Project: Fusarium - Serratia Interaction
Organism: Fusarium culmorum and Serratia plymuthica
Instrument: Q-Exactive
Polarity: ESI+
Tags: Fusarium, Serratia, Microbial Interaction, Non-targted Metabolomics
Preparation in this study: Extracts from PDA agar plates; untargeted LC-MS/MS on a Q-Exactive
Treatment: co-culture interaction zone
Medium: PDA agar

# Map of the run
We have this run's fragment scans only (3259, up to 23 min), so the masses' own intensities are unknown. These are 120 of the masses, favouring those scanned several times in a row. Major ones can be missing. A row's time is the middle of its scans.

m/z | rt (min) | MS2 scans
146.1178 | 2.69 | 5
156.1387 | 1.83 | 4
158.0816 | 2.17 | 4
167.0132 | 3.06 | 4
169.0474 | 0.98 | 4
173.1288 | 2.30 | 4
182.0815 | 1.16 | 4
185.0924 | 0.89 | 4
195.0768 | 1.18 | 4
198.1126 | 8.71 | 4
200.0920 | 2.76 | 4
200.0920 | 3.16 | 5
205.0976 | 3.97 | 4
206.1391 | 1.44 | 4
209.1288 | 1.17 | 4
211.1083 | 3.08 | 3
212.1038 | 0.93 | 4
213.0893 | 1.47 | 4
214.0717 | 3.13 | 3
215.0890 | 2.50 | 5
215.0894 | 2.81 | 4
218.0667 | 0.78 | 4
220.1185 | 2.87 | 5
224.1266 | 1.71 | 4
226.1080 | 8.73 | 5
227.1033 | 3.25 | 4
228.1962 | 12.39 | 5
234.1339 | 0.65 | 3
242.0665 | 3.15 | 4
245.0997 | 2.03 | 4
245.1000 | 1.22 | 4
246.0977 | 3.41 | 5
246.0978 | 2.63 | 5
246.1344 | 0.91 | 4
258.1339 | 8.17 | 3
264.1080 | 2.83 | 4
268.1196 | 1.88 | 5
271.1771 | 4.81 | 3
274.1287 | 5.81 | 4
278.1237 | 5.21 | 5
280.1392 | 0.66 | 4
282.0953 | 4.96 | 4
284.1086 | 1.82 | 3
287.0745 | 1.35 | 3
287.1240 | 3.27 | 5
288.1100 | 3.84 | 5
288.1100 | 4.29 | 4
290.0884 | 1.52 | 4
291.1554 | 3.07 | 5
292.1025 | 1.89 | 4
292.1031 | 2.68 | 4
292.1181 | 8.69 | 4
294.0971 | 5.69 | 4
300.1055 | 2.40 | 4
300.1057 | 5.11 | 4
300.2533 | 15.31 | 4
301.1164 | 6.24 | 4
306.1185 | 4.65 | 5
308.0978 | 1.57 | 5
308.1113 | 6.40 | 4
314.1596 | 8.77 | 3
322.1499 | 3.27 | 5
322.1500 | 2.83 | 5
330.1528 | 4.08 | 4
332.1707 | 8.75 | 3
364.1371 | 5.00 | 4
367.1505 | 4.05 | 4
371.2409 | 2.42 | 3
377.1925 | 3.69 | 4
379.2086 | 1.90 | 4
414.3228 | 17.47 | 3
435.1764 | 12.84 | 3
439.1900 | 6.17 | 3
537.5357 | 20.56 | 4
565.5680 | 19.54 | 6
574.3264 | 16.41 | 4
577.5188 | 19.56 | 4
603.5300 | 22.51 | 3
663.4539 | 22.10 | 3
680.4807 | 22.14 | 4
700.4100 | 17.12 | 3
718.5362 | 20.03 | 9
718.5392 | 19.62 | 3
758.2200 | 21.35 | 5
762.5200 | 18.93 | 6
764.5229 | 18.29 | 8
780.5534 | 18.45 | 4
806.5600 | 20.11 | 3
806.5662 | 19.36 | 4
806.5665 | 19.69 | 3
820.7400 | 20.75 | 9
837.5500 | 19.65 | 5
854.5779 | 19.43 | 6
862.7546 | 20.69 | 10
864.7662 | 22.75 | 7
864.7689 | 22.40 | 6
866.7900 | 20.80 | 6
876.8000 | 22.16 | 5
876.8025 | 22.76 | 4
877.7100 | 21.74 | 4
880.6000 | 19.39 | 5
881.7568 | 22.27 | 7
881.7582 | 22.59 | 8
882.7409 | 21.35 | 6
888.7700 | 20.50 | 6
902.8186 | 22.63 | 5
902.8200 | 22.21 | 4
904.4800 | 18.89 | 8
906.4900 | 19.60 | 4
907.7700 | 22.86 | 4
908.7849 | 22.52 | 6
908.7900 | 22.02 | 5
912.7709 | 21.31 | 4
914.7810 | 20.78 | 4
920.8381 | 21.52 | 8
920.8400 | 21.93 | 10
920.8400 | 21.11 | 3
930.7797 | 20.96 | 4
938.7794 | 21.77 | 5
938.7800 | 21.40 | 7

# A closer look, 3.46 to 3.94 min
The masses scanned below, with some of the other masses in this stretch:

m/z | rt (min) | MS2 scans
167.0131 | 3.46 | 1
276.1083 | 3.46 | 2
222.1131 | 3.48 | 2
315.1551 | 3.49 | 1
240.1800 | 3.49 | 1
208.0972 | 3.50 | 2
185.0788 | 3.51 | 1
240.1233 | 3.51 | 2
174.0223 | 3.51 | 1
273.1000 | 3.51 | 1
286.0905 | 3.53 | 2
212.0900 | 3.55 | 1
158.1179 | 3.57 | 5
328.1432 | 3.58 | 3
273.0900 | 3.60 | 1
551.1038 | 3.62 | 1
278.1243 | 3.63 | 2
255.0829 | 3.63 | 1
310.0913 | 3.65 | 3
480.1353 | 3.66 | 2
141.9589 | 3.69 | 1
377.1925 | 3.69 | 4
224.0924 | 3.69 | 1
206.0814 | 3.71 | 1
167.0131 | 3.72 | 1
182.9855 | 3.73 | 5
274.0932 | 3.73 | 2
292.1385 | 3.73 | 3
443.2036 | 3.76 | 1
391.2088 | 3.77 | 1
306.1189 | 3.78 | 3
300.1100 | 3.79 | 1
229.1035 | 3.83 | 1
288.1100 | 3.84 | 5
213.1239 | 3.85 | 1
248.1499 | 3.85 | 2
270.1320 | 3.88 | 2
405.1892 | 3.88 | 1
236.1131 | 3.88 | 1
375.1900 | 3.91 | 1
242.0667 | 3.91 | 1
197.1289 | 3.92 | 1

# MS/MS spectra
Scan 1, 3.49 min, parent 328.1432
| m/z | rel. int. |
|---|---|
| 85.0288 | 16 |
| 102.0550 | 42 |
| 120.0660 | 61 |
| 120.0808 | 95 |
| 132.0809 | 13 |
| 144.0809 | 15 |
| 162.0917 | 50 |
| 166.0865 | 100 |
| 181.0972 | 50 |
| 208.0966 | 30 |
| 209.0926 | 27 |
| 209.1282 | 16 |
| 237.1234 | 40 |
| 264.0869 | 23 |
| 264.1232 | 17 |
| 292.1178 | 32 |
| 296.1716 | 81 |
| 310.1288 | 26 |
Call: By mass alone: 144.0809 C10H10N+, 132.0809 C9H10N+, 120.0808 C8H10N+, 120.0660 C4H10NO3+, 102.0550 C4H8NO2+, 85.0288 C4H5O2+. Commonly read as 120.0808 (phenylalanine immonium), though other structures fit.

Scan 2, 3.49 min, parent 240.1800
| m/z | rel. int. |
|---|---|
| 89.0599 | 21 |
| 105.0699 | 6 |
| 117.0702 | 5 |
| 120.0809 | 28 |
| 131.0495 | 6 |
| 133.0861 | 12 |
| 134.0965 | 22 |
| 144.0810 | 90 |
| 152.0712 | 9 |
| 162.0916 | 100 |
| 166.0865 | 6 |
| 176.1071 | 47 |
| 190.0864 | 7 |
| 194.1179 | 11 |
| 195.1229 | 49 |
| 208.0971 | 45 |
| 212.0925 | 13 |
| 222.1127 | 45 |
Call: Composition C10H26NO5+; not identified further. This scan alone may not settle the call. Some main peaks are unassigned, so the spectrum may be mixed.

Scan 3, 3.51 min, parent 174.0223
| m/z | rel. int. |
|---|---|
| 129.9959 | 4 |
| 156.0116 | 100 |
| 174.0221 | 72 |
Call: Tentatively 2-(1-hydroxyethyl)-1,3-thiazole-4-carboxylic acid, CC(O)c1nc(C(=O)O)cs1 (C6H7NO3S, [M+H]+). Confidence 0.70. Class: Azoles.
Structure candidates for C6H7NO3S [M+H]+, most likely first:
  2-(1-hydroxyethyl)-1,3-thiazole-4-carboxylic acid, CC(O)c1nc(C(=O)O)cs1: 70%
  not listed: 30%
Peak assignments:
  129.9959: C4H4NO2S+ loss of C2H4O
  156.0116: C6H6NO2S+ loss of H2O
  174.0221: C6H8NO3S+ precursor

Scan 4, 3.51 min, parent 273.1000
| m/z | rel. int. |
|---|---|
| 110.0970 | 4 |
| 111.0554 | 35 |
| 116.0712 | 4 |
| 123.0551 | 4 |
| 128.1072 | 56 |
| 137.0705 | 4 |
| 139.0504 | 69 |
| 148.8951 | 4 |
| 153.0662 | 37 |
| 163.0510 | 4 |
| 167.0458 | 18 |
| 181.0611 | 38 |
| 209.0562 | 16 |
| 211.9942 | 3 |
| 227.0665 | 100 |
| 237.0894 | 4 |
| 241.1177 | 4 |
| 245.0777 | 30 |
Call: By mass alone: 139.0504 C6H7N2O2+, 111.0554 C5H7N2O+.

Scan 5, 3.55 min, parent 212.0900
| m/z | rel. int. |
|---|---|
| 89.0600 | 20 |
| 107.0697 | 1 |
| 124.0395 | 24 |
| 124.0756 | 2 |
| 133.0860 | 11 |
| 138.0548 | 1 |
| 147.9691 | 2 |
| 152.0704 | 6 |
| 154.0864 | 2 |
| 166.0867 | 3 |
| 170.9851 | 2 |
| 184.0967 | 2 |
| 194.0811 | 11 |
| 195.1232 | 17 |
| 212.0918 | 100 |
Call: Ion C10H14NO4+, likely [M+H]+ of C10H13NO4; structure open. Confidence 0.83.
Peak assignments:
  89.0600: C4H9O2+
  107.0697: C4H11O3+
  124.0395: C6H6NO2+ loss of C4H8O2
  124.0756: C7H10NO+ loss of C3H4O3
  138.0548: C7H8NO2+ loss of C3H6O2
  152.0704: C8H10NO2+ loss of C2H4O2
  154.0864: C8H12NO2+ loss of C2H2O2
  166.0867: C9H12NO2+ loss of CH2O2
  184.0967: C9H14NO3+ loss of CO
  194.0811: C10H12NO3+ loss of H2O
  212.0918: C10H14NO4+ precursor

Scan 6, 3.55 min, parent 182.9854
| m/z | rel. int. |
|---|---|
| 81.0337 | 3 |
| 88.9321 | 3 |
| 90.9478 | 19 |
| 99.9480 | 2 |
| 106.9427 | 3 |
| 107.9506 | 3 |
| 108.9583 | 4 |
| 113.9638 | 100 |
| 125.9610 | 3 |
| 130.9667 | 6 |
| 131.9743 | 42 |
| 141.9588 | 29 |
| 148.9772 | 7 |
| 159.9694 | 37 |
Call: Reads as inorganic or metal-containing ion. Confidence 0.80.

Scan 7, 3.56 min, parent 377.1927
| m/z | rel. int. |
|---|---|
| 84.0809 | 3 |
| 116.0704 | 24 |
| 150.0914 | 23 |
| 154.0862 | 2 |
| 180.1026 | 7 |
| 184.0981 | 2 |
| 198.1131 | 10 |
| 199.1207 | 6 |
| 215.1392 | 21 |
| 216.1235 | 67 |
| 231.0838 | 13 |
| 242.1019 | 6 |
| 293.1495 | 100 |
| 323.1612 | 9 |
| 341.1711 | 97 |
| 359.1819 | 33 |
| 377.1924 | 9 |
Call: Ion C16H29N2O8+, likely [M+H]+ of C16H28N2O8; structure open. Confidence 0.90. Class: Carboxylic acids and derivatives.
Structure candidates for C16H28N2O8 [M+H]+, most likely first:
  CC(C)C(NCC(=O)C(O)C(O)C(O)CO)C(=O)N1CCCC1C(=O)O (in silico): 9%
  CC(C)C(NCC1(O)OC(CO)C(O)C1O)C(=O)N1CCCC1C(=O)O (in silico): 5%
  not listed: 86%
Peak assignments:
  116.0704: C5H10NO2+
  150.0914: C9H12NO+
  180.1026: C10H14NO2+
  198.1131: C10H16NO3+
  215.1392: C10H19N2O3+
  216.1235: C10H18NO4+
  231.0838: C5H15N2O8+
  242.1019: C11H16NO5+
  293.1495: C15H21N2O4+
  323.1612: C16H23N2O5+ loss of 3 H2O
  341.1711: C16H25N2O6+ loss of 2 H2O
  359.1819: C16H27N2O7+ loss of H2O
  377.1924: C16H29N2O8+ precursor

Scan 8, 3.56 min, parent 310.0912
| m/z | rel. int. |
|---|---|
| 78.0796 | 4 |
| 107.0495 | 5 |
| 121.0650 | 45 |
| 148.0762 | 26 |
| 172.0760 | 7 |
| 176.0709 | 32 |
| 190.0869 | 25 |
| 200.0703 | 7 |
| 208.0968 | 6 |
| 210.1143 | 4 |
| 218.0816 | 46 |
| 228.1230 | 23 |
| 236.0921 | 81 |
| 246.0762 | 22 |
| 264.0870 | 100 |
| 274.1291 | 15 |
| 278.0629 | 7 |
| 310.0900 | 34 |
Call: Tentative composition C14H16NO7+. Confidence 0.51.
Peak assignments:
  107.0495: C7H7O+
  121.0650: C8H9O+
  148.0762: C9H10NO+
  172.0760: C11H10NO+
  176.0709: C10H10NO2+
  190.0869: C11H12NO2+
  200.0703: C12H10NO2+
  208.0968: C11H14NO3+
  218.0816: C12H12NO3+ loss of C2H4O4
  236.0921: C12H14NO4+ loss of C2H2O3
  246.0762: C13H12NO4+ loss of CH2O2 + H2O
  264.0870: C13H14NO5+ loss of CH2O2
  310.0900: C14H16NO7+ precursor

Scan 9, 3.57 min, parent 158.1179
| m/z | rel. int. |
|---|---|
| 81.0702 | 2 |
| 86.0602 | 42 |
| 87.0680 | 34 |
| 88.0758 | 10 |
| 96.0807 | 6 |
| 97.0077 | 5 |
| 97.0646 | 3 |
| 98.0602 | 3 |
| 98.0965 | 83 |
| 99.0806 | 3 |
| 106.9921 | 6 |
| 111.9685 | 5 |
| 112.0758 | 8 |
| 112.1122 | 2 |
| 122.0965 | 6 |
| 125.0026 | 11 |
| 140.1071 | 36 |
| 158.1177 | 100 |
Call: Ion C8H16NO2+, likely [M+H]+ of C8H15NO2; structure open. Confidence 0.86.
Peak assignments:
  86.0602: C4H8NO+ loss of C4H8O
  88.0758: C4H10NO+ loss of C4H6O
  96.0807: C6H10N+ loss of C2H6O2
  98.0602: C5H8NO+ loss of C3H8O
  98.0965: C6H12N+ loss of C2H4O2
  112.0758: C6H10NO+ loss of C2H6O
  122.0965: C8H12N+ loss of 2 H2O
  140.1071: C8H14NO+ loss of H2O
  158.1177: C8H16NO2+ precursor

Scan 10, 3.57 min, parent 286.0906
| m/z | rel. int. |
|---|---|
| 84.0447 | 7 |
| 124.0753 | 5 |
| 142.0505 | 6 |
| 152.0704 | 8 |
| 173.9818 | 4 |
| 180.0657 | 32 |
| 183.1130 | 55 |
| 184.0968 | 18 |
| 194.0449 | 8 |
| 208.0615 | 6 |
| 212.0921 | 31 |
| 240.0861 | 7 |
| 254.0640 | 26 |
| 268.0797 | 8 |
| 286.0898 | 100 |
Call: Tentative composition C10H17NNaO7+. Confidence 0.51.
Peak assignments:
  84.0447: C4H6NO+
  124.0753: C7H10NO+
  142.0505: C6H8NO3+
  152.0704: C8H10NO2+
  180.0657: C9H10NO3+
  184.0968: C9H14NO3+
  194.0449: C9H8NO4+
  208.0615: C10H10NO4+
  212.0921: C10H14NO4+
  254.0640: C9H13NNaO6+ loss of CH4O
  268.0797: C10H15NNaO6+ loss of H2O
  286.0898: C10H17NNaO7+ precursor

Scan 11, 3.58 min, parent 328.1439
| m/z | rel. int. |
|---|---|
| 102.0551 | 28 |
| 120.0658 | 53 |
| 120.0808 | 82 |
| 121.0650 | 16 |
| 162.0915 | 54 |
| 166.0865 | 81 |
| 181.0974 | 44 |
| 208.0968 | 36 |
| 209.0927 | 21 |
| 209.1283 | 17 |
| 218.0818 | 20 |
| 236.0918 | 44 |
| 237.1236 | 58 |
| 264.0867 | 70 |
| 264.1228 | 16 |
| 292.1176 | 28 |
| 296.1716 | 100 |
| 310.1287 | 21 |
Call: By mass alone: 120.0808 C8H10N+, 120.0658 C4H10NO3+, 102.0551 C4H8NO2+. Commonly read as 120.0808 (phenylalanine immonium), though other structures fit.

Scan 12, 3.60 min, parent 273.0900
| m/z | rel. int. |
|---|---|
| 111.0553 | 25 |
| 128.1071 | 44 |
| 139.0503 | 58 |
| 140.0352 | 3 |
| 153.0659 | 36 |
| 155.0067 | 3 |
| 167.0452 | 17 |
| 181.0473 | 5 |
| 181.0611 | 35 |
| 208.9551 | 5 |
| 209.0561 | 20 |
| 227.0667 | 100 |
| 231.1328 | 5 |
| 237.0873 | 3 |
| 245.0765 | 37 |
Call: By mass alone: 139.0503 C6H7N2O2+, 111.0553 C5H7N2O+.

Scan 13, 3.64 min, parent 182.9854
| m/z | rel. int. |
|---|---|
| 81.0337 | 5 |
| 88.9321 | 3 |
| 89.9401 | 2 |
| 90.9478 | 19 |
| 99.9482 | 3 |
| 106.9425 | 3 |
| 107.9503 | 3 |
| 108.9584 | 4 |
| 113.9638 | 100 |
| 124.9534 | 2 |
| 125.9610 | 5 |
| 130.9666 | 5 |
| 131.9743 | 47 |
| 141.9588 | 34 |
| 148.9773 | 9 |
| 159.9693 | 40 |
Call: Reads as inorganic or metal-containing ion. Confidence 0.80.

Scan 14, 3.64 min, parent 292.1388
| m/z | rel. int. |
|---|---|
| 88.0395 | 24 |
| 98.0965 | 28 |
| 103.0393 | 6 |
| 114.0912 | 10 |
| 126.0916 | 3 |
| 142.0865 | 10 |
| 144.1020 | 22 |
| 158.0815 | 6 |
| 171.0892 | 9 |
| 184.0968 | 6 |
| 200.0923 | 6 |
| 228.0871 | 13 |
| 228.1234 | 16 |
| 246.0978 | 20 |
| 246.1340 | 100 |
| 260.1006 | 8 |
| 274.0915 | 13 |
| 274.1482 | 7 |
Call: Ion C12H22NO7+, likely [M+H]+ of C12H21NO7; structure open. Confidence 0.90. Class: Carboxylic acids and derivatives.
Peak assignments:
  88.0395: C3H6NO2+
  98.0965: C6H12N+
  103.0393: C4H7O3+
  114.0912: C6H12NO+
  142.0865: C7H12NO2+
  144.1020: C7H14NO2+
  158.0815: C7H12NO3+
  184.0968: C9H14NO3+
  200.0923: C9H14NO4+ loss of C3H8O3
  228.0871: C10H14NO5+
  228.1234: C11H18NO4+ loss of CH2O2 + H2O
  246.0978: C10H16NO6+ loss of C2H6O
  246.1340: C11H20NO5+ loss of CH2O2

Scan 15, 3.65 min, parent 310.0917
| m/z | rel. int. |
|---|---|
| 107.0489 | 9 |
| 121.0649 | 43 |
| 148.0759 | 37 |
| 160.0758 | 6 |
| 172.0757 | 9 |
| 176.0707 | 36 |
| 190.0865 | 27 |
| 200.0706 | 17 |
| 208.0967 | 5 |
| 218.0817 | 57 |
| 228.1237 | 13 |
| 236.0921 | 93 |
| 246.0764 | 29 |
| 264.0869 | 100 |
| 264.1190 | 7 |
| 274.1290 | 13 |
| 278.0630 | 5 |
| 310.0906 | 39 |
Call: Tentative composition C12H17NNaO7+. Another ion of the same compound would help confirm this. Confidence 0.70.
Peak assignments:
  107.0489: C7H7O+
  121.0649: C8H9O+
  148.0759: C9H10NO+
  160.0758: C10H10NO+
  172.0757: C11H10NO+
  176.0707: C10H10NO2+
  190.0865: C11H12NO2+
  208.0967: C11H14NO3+
  218.0817: C12H12NO3+
  236.0921: C12H14NO4+
  278.0630: C11H13NNaO6+ loss of CH4O
  310.0906: C12H17NNaO7+ precursor

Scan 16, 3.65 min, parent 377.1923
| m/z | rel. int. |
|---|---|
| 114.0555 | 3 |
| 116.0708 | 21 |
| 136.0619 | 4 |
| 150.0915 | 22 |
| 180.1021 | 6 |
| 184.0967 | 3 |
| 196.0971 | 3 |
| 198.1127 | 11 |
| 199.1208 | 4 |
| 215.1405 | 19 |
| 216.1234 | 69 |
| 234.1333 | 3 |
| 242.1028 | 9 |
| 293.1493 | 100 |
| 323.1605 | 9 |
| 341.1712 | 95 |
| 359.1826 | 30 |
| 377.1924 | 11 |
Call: Ion C16H29N2O8+, likely [M+H]+ of C16H28N2O8; structure open. Confidence 0.90. Class: Carboxylic acids and derivatives.
Structure candidates for C16H28N2O8 [M+H]+, most likely first:
  CC(C)C(NCC(=O)C(O)C(O)C(O)CO)C(=O)N1CCCC1C(=O)O (in silico): 9%
  CC(C)C(NCC1(O)OC(CO)C(O)C1O)C(=O)N1CCCC1C(=O)O (in silico): 5%
  not listed: 86%
Peak assignments:
  116.0708: C5H10NO2+
  150.0915: C9H12NO+
  180.1021: C10H14NO2+
  198.1127: C10H16NO3+
  215.1405: C10H19N2O3+
  216.1234: C10H18NO4+
  242.1028: C11H16NO5+
  293.1493: C15H21N2O4+
  323.1605: C16H23N2O5+ loss of 3 H2O
  341.1712: C16H25N2O6+ loss of 2 H2O
  359.1826: C16H27N2O7+ loss of H2O
  377.1924: C16H29N2O8+ precursor

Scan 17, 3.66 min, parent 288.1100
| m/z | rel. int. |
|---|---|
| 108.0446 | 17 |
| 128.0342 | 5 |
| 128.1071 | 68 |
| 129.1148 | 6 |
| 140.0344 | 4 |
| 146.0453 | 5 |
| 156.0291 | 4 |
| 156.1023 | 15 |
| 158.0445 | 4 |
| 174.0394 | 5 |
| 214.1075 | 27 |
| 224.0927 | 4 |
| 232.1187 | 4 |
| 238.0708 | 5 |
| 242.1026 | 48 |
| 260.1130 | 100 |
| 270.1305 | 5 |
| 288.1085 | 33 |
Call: Tentative composition C12H18NO7+. Confidence 0.79.
Peak assignments:
  108.0446: C6H6NO+
  128.0342: C5H6NO3+
  128.1071: C7H14NO+
  140.0344: C6H6NO3+
  146.0453: C5H8NO4+
  156.0291: C6H6NO4+
  156.1023: C8H14NO2+
  174.0394: C6H8NO5+
  214.1075: C10H16NO4+ loss of C2H2O3
  238.0708: C11H12NO5+
  242.1026: C11H16NO5+ loss of CH2O2
  260.1130: C11H18NO6+ loss of CO
  288.1085: C12H18NO7+ precursor

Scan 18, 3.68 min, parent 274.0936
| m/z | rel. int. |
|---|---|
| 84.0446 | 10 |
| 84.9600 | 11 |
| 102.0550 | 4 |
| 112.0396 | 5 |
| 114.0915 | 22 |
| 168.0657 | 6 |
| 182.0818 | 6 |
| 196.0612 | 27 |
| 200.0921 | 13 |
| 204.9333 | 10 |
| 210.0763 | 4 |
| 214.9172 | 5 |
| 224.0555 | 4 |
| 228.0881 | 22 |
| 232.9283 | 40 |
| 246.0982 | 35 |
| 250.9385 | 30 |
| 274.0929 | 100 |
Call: Tentative composition C11H16NO7+. Confidence 0.78. Class: Carboxylic acids and derivatives.
Peak assignments:
  84.0446: C4H6NO+
  102.0550: C4H8NO2+
  112.0396: C5H6NO2+
  114.0915: C6H12NO+
  168.0657: C8H10NO3+
  182.0818: C9H12NO3+ loss of C2H4O4
  196.0612: C9H10NO4+ loss of C2H6O3
  200.0921: C9H14NO4+ loss of C2H2O3
  210.0763: C10H12NO4+ loss of CH2O2 + H2O
  224.0555: C10H10NO5+
  228.0881: C10H14NO5+ loss of CH2O2
  246.0982: C10H16NO6+ loss of CO
  274.0929: C11H16NO7+ precursor

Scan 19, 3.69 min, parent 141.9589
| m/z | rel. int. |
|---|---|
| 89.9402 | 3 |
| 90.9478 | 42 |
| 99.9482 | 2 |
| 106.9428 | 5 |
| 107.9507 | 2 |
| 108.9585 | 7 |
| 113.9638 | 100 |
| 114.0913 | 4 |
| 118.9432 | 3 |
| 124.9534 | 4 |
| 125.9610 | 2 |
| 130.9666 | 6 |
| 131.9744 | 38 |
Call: Reads as inorganic or metal-containing ion. Confidence 0.80.

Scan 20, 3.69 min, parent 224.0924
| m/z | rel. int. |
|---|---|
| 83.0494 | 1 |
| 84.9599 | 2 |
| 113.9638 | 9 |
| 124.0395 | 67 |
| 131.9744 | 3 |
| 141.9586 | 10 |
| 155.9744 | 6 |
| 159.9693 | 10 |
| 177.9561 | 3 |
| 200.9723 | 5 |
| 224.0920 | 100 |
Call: Tentative composition C11H14NO4+. Confidence 0.58.
Peak assignments:
  124.0395: C6H6NO2+
  224.0920: C11H14NO4+ precursor

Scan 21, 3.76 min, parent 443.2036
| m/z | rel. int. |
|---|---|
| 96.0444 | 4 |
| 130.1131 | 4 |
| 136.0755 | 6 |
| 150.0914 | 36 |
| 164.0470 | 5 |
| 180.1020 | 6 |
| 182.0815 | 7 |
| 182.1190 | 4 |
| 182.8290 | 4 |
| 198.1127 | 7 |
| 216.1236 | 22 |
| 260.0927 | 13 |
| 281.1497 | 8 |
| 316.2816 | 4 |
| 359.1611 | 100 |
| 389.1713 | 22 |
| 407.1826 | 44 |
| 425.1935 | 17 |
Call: Ion C20H31N2O9+, likely [M+H]+ of C20H30N2O9; structure open. Confidence 0.83. Class: Carboxylic acids and derivatives.
Structure candidates for C20H30N2O9 [M+H]+, most likely first:
  CC(C)C(NCC1(O)OCC(O)C(O)C1O)C(=O)NC(Cc1ccc(O)cc1)C(=O)O: 10%
  CC(C)C(NCC(=O)C(O)C(O)C(O)CO)C(=O)NC(Cc1ccc(O)cc1)C(=O)O (in silico): 6%
  not listed: 84%
Peak assignments:
  96.0444: C5H6NO+
  136.0755: C8H10NO+
  150.0914: C9H12NO+
  180.1020: C10H14NO2+
  182.0815: C9H12NO3+
  198.1127: C10H16NO3+
  216.1236: C10H18NO4+
  281.1497: C14H21N2O4+
  359.1611: C19H23N2O5+
  389.1713: C20H25N2O6+ loss of 3 H2O
  407.1826: C20H27N2O7+ loss of 2 H2O
  425.1935: C20H29N2O8+ loss of H2O

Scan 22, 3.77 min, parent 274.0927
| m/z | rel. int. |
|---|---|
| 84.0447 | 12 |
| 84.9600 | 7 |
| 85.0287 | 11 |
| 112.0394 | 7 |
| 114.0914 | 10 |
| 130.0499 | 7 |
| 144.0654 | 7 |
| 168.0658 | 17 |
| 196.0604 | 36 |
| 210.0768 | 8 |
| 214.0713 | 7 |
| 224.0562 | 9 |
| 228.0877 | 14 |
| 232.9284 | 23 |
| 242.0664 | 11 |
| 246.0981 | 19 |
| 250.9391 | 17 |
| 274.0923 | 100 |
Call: Tentative composition C11H16NO7+. Confidence 0.78. Class: Carboxylic acids and derivatives.
Peak assignments:
  84.0447: C4H6NO+
  85.0287: C4H5O2+
  112.0394: C5H6NO2+
  114.0914: C6H12NO+
  130.0499: C5H8NO3+
  144.0654: C6H10NO3+
  168.0658: C8H10NO3+
  196.0604: C9H10NO4+ loss of C2H6O3
  210.0768: C10H12NO4+ loss of CH2O2 + H2O
  214.0713: C9H12NO5+ loss of C2H4O2
  224.0562: C10H10NO5+
  228.0877: C10H14NO5+ loss of CH2O2
  242.0664: C10H12NO6+ loss of CH4O
  246.0981: C10H16NO6+ loss of CO
  274.0923: C11H16NO7+ precursor

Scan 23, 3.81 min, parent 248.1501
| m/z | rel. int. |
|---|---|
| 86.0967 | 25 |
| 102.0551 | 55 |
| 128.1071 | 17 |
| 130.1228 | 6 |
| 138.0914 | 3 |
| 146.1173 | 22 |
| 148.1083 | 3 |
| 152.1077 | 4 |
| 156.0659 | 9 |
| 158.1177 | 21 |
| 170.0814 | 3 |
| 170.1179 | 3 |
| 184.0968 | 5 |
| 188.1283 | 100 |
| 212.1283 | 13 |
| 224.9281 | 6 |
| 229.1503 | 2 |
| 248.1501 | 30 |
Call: Ion C11H22NO5+, likely [M+H]+ of C11H21NO5; structure open. Confidence 0.86. Class: Carboxylic acids and derivatives.
Peak assignments:
  86.0967: C5H12N+
  102.0551: C4H8NO2+
  128.1071: C7H14NO+
  130.1228: C7H16NO+
  146.1173: C7H16NO2+
  158.1177: C8H16NO2+ loss of C3H6O3
  184.0968: C9H14NO3+
  188.1283: C9H18NO3+ loss of C2H4O2
  212.1283: C11H18NO3+ loss of 2 H2O
  248.1501: C11H22NO5+ precursor

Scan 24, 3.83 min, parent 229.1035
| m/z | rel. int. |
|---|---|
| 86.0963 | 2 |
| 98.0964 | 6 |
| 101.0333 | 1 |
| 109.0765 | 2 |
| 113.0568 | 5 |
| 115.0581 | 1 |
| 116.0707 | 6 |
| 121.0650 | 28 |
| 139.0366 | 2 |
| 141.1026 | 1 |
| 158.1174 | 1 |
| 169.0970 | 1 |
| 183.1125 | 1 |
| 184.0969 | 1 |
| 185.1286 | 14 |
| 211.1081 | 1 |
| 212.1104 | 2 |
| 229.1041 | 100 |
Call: Not annotated.

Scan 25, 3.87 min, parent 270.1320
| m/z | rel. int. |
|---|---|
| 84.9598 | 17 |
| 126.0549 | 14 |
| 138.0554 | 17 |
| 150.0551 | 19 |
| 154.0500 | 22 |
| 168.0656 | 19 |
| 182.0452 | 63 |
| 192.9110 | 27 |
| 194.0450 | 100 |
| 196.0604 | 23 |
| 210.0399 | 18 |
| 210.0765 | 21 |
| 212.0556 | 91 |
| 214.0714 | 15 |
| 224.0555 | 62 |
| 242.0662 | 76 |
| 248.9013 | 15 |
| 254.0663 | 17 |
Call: Appears at about the same time as scan 23, and the two masses fit one molecule, C11H21NO5, as [M+H]+ there and [M+Na]+ here. The ion is then C11H21NNaO5+.

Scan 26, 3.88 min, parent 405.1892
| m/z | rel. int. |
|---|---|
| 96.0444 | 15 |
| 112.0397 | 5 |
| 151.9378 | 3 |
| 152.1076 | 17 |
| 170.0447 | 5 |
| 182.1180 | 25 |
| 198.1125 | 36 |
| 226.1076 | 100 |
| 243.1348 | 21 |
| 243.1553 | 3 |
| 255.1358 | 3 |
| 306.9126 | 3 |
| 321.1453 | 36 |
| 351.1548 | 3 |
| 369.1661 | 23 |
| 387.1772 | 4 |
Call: Losses from the precursor: C6H10O5 to 243.1348. By mass alone: 152.1076 C9H14NO+, 112.0397 C5H6NO2+.

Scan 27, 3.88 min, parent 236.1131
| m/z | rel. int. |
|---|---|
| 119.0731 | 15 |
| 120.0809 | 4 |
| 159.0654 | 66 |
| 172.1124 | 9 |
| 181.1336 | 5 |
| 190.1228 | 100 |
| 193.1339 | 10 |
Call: Composition C9H18NO6+; not identified further. This scan alone may not settle the call.

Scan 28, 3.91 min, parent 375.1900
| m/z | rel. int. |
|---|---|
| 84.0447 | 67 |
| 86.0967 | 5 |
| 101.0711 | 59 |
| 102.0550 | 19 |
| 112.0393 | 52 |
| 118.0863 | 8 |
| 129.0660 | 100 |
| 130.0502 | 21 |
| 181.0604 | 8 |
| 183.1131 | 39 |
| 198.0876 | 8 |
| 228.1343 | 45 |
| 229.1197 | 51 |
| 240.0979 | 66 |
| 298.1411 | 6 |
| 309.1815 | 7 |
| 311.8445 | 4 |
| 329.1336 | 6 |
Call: Tentative composition C15H27N4O7+. This spectrum alone may not be enough to confirm it. Confidence 0.58.
Structure candidates for C15H26N4O7 [M+H]+, most likely first:
  Asp-Ile-Gln, CCC(C)C(NC(=O)C(N)CC(=O)O)C(=O)NC(CCC(N)=O)C(=O)O: 20%
  not listed: 80%
Peak assignments:
  84.0447: C4H6NO+
  86.0967: C5H12N+
  101.0711: C4H9N2O+
  102.0550: C4H8NO2+
  112.0393: C5H6NO2+
  118.0863: C5H12NO2+
  129.0660: C5H9N2O2+
  130.0502: C5H8NO3+
  181.0604: C8H9N2O3+
  183.1131: C9H15N2O2+
  198.0876: C8H12N3O3+
  228.1343: C10H18N3O3+
  229.1197: C10H17N2O4+
  240.0979: C10H14N3O4+
  298.1411: C13H20N3O5+ loss of C2H7NO2
  329.1336: C14H21N2O7+ loss of CH6N2

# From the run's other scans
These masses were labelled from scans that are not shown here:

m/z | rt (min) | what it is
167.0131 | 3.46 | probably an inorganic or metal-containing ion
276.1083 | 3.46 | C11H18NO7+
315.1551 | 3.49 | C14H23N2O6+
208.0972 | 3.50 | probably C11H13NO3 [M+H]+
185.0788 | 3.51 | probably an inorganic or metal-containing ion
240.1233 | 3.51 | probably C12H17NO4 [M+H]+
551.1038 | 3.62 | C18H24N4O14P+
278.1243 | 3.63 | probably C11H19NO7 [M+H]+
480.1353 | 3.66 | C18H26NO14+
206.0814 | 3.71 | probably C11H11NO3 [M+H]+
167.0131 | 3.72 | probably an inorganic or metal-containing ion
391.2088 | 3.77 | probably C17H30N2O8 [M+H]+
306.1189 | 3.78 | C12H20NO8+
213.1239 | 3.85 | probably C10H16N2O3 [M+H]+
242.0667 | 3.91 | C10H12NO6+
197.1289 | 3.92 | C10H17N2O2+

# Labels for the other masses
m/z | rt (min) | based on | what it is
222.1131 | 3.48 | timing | probably [M+H-H2O]+ of the molecule that gives 240.1233 (C12H17NO4)
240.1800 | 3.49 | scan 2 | probably C10H26NO5+ (the spectrum may be mixed)
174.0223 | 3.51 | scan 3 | tentatively 2-(1-hydroxyethyl)-1,3-thiazole-4-carboxylic acid, C6H7NO3S [M+H]+
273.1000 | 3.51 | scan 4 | unlabelled
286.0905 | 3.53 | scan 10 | tentatively C10H17NNaO7+
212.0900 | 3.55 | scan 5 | probably C10H13NO4 [M+H]+
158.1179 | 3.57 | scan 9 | probably C8H15NO2 [M+H]+
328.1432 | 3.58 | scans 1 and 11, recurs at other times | unlabelled (perhaps background, or a peak's tail)
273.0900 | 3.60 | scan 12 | unlabelled
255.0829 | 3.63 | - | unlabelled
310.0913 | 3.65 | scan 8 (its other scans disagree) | tentatively C14H16NO7+
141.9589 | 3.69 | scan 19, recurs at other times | probably an inorganic or metal-containing ion (perhaps background, or a peak's tail)
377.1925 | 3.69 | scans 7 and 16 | probably C16H28N2O8 [M+H]+
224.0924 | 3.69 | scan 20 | tentatively C11H14NO4+
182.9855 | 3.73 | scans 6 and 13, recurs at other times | probably an inorganic or metal-containing ion (perhaps background, or a peak's tail)
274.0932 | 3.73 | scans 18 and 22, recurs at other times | tentatively C11H16NO7+ (perhaps background, or a peak's tail)
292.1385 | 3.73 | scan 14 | probably C12H21NO7 [M+H]+
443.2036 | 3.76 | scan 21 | probably C20H30N2O9 [M+H]+
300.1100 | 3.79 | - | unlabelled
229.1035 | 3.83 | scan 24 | unlabelled
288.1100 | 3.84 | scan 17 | tentatively C12H18NO7+
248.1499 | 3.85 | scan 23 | probably C11H21NO5 [M+H]+
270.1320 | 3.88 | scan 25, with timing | probably [M+Na]+ of the molecule that gives 248.1499 (C11H21NO5)
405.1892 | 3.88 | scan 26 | unlabelled
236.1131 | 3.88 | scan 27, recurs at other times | probably C9H18NO6+ (perhaps background, or a peak's tail)
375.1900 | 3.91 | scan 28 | tentatively C15H27N4O7+

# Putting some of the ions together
- At 3.51 min, 2 masses probably come from one molecule, C12H17NO4: 240.1233 [M+H]+ and 222.1131 [M+H-H2O]+.
- At 3.85 min, 2 masses probably come from one molecule, C11H21NO5: 248.1499 [M+H]+ and 270.1320 [M+Na]+.